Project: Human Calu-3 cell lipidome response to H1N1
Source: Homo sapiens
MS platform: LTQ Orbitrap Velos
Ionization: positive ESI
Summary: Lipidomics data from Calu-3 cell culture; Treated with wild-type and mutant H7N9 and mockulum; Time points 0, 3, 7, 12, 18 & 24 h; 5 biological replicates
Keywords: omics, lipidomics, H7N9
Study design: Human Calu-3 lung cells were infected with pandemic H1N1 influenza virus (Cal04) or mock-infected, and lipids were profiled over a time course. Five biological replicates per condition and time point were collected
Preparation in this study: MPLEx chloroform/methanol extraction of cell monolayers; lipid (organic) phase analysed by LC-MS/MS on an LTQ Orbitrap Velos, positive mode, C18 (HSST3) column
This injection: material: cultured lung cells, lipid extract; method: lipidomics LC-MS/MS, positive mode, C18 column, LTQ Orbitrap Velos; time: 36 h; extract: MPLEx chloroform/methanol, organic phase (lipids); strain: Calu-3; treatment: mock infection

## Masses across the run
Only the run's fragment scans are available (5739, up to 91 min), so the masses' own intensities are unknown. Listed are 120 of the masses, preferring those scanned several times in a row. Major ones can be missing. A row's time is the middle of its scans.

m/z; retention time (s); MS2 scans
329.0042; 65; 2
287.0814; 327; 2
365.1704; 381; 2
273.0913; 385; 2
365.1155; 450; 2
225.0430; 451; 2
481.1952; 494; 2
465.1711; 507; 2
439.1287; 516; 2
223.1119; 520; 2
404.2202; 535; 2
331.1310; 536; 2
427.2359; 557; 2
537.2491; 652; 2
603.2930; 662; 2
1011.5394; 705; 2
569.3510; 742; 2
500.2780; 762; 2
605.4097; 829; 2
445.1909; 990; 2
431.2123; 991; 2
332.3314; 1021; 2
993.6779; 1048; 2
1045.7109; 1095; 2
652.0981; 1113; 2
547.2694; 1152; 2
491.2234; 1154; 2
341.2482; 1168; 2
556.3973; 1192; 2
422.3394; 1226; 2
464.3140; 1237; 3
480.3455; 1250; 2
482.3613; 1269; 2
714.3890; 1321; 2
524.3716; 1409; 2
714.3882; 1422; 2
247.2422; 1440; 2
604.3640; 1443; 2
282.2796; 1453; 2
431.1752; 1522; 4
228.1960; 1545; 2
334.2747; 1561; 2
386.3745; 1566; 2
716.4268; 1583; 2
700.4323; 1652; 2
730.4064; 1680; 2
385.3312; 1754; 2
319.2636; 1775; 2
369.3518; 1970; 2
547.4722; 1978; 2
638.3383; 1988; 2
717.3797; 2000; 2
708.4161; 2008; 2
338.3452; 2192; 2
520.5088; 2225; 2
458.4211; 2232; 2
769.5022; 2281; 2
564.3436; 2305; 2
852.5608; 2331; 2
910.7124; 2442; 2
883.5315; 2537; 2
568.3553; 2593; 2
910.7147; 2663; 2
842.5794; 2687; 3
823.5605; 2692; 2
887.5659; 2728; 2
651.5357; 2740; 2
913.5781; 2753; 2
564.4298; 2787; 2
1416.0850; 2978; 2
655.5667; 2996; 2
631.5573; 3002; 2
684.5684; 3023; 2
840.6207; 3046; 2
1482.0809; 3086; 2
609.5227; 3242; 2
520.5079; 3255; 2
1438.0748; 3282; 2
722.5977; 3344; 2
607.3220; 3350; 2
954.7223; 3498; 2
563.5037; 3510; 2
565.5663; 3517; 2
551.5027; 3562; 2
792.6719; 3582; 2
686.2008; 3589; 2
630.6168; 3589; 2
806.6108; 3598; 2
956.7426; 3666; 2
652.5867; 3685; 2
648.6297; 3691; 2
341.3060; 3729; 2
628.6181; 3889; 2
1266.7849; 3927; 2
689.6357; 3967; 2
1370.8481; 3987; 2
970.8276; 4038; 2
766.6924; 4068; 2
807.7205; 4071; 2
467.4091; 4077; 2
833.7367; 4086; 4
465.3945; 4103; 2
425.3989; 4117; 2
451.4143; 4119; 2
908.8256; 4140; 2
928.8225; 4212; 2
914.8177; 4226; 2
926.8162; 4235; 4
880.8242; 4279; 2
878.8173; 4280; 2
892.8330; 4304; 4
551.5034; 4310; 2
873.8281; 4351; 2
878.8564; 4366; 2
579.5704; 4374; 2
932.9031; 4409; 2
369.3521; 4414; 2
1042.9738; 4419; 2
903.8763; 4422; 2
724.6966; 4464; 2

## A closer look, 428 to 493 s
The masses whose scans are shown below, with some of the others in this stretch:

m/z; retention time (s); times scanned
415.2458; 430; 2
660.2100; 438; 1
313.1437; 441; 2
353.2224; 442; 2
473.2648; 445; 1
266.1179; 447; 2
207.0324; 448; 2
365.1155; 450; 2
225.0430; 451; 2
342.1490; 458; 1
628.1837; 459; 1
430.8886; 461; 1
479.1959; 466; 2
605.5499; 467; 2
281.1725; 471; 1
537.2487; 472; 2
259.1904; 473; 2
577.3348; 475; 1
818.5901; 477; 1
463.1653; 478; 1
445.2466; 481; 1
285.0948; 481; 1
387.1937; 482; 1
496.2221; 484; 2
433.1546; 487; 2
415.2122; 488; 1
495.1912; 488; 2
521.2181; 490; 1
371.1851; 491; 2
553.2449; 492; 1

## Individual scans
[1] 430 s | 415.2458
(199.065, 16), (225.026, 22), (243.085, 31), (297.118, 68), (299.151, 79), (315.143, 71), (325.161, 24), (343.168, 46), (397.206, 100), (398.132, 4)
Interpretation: Ion formula C18H40O8P+; adduct and structure open. This scan alone may not settle the call. Some main peaks are unassigned, so the spectrum may be mixed.

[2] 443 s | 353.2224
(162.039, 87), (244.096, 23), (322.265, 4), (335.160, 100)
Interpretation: Tentative composition C22H29N2O2+. This scan alone may not settle the call. Some main peaks are unassigned, so the spectrum may be mixed.

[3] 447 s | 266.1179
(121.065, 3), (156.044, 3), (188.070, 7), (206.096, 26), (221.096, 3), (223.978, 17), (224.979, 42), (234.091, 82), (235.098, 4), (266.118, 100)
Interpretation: Ion formula C17H16NO2+; adduct and structure open.
Peak assignments:
188.070 C11H10NO2+ (loss of C6H6)
206.096 C15H12N+ (loss of C2H4O2)
234.091 C16H12NO+ (loss of CH4O)
266.118 C17H16NO2+ precursor

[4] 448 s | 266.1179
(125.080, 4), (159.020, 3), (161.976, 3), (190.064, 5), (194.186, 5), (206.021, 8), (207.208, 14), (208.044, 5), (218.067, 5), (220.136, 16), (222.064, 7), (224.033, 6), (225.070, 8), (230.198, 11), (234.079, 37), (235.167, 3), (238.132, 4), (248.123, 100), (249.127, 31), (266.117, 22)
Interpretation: Ion formula C17H16NO2+; adduct and structure open. This scan alone may not settle the call. Some main peaks are unassigned, so the spectrum may be mixed.

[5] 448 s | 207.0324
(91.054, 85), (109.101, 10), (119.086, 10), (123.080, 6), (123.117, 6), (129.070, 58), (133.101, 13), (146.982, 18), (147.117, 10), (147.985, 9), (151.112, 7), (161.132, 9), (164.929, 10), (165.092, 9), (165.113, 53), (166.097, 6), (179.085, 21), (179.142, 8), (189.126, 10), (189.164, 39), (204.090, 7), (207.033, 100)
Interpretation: By mass alone: 91.054 C7H7+.

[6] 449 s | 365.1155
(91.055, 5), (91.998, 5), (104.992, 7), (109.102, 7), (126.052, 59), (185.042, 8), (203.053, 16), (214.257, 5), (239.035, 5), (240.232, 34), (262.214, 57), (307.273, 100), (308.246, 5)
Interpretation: By mass alone: 109.102 C8H13+, 91.055 C7H7+.

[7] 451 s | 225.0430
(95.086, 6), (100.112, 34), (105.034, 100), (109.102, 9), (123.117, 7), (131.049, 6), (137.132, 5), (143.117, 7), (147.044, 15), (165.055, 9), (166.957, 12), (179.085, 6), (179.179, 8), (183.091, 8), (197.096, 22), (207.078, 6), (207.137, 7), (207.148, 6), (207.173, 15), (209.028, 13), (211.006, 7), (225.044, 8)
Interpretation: No confident match or formula.

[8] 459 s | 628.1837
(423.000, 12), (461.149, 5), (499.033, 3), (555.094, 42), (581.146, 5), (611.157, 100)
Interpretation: Candidate ion formulas, none certain: C22H34N3O18+ 0.62; C25H35NNaO16+ 0.19. If C22H34N3O18+: assigned product ions: 611.157 C22H31N2O18+, 581.146 C21H29N2O17+, 555.094 C18H23N2O18+, 423.000 C8H11N2O18+. Precursor loses NH3 to 611.157.

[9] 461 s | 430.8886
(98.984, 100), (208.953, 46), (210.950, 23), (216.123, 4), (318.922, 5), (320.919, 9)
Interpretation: Likely inorganic or metal-containing ion.

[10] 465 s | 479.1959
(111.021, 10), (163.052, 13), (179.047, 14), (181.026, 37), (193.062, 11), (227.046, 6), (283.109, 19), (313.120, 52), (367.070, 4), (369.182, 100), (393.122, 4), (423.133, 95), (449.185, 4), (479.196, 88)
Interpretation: Tentative composition C21H37O8P2+.
Peak assignments:
111.021 C2H8O3P+
163.052 C6H12O3P+
179.047 C6H12O4P+
181.026 C5H10O5P+
193.062 C7H14O4P+
227.046 C10H12O4P+
283.109 C14H20O4P+
313.120 C15H22O5P+
369.182 C19H30O5P+
423.133 C17H29O8P2+ (loss of C4H8)
449.185 C20H35O7P2+ (loss of CH2O)
479.196 C21H37O8P2+ precursor

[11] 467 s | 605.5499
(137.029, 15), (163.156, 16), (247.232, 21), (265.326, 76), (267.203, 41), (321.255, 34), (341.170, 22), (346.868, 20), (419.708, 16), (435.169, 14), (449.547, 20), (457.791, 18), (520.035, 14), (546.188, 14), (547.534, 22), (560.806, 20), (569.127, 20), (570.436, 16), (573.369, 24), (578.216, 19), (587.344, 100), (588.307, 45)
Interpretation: Ion formula C39H73O4+; adduct and structure open. This scan alone may not settle the call.

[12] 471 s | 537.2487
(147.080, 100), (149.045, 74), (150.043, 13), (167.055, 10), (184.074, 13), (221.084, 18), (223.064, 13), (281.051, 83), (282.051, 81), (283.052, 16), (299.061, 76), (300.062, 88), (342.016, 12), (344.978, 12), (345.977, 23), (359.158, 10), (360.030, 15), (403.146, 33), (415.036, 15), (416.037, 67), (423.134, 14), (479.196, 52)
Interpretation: By mass alone: 149.045 C5H9O5+.

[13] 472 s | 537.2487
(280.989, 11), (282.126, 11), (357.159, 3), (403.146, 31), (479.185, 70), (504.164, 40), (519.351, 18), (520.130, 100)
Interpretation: Likely siloxane background ion. This scan alone may not settle the call.

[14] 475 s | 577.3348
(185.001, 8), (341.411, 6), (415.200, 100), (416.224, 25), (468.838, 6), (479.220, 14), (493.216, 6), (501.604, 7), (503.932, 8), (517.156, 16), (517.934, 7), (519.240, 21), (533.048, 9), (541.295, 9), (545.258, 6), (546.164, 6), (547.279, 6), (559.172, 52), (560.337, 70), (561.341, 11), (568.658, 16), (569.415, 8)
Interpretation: Tentative composition C30H50NaO9+. This scan alone may not settle the call.

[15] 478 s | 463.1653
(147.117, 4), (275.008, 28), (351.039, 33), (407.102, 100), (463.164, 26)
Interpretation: Candidate ion formulas, none certain: C20H33O8P2+ 0.41. Precursor loses C4H8 to 407.102.

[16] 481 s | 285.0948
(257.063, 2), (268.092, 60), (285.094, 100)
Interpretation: Candidate ion formulas, none certain: C17H17O2S+ 0.53; C11H18NaO7+ 0.37. The first would be C17H16O2S as [M+H]+.

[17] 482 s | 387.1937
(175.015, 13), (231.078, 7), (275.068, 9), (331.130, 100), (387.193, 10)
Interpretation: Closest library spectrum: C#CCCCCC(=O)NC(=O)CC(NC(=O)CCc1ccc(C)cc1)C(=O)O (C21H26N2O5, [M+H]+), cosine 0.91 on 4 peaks; too weak to name it. Candidate ion formulas, none certain: C19H32O6P+ 0.56. If C19H32O6P+: peaks explained: 331.130 C15H24O6P+, 275.068 C11H16O6P+, 231.078 C10H16O4P+, 175.015 C6H8O4P+. Precursor loses C4H8 to 331.130.

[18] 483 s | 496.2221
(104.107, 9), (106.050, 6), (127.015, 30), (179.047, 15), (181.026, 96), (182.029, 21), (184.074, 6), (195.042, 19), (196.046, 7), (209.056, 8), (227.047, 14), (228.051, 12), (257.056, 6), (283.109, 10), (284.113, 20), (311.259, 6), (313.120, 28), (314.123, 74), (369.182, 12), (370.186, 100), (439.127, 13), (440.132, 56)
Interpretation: Candidate ion formulas, none certain: C21H40NO8P2+ 0.12. By mass alone: 106.050 C3H8NO3+, 104.107 C5H14NO+.

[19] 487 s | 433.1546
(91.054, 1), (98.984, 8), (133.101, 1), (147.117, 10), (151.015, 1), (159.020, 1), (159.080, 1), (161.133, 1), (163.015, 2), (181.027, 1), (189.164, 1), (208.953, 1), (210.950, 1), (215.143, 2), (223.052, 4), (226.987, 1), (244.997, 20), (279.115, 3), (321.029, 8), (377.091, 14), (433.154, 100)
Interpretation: Candidate ion formulas, none certain: C24H27NaO4P+ 0.09. Precursor loses C4H8 to 377.091. By mass alone: 161.133 C12H17+, 147.117 C11H15+.

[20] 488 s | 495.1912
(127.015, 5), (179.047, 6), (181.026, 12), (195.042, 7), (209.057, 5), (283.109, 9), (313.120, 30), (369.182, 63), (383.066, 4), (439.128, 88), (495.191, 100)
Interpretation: Candidate ion formulas, none certain: C21H37O9P2+ 0.86. The first would be C21H36O9P2 as [M+H]+. If C21H37O9P2+: fragment formulas: 439.128 C17H29O9P2+, 383.066 C13H21O9P2+, 369.182 C19H30O5P+, 313.120 C15H22O5P+, 283.109 C14H20O4P+, 209.057 C7H14O5P+, 195.042 C6H12O5P+, 181.026 C5H10O5P+, 179.047 C6H12O4P+, 127.015 C2H8O4P+. Precursor loses C4H8 to 439.128.

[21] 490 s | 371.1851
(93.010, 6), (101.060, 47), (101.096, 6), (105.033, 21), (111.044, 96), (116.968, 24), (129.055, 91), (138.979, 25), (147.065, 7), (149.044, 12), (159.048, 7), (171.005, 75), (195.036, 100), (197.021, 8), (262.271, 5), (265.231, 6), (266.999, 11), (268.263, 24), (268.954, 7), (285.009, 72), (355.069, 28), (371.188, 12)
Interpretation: By mass alone: 129.055 C6H9O3+, 111.044 C6H7O2+, 101.096 C6H13O+, 101.060 C5H9O2+.

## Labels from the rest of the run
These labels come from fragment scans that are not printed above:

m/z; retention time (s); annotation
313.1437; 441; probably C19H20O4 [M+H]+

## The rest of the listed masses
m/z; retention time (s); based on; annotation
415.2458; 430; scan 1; probably C18H40O8P+ (the spectrum may be mixed)
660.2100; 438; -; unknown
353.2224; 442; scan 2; tentatively C22H29N2O2+ (the spectrum may be mixed)
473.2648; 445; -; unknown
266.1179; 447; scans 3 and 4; C17H16NO2+
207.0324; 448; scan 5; unknown
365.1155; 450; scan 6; unknown
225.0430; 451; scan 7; unknown
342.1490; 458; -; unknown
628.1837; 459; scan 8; unknown
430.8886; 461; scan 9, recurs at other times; probably an inorganic or metal-containing ion (perhaps background, or a peak's tail)
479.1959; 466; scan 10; tentatively C21H37O8P2+
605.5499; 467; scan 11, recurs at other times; probably C39H73O4+ (perhaps background, or a peak's tail)
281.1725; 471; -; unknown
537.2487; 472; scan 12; unknown
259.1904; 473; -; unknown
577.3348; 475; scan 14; tentatively C30H50NaO9+
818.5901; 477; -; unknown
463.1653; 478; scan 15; unknown
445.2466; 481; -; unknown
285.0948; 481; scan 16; unknown
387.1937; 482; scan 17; unknown
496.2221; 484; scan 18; unknown
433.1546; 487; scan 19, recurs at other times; unknown (perhaps background, or a peak's tail)
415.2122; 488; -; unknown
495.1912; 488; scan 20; unknown
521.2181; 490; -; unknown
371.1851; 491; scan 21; unknown
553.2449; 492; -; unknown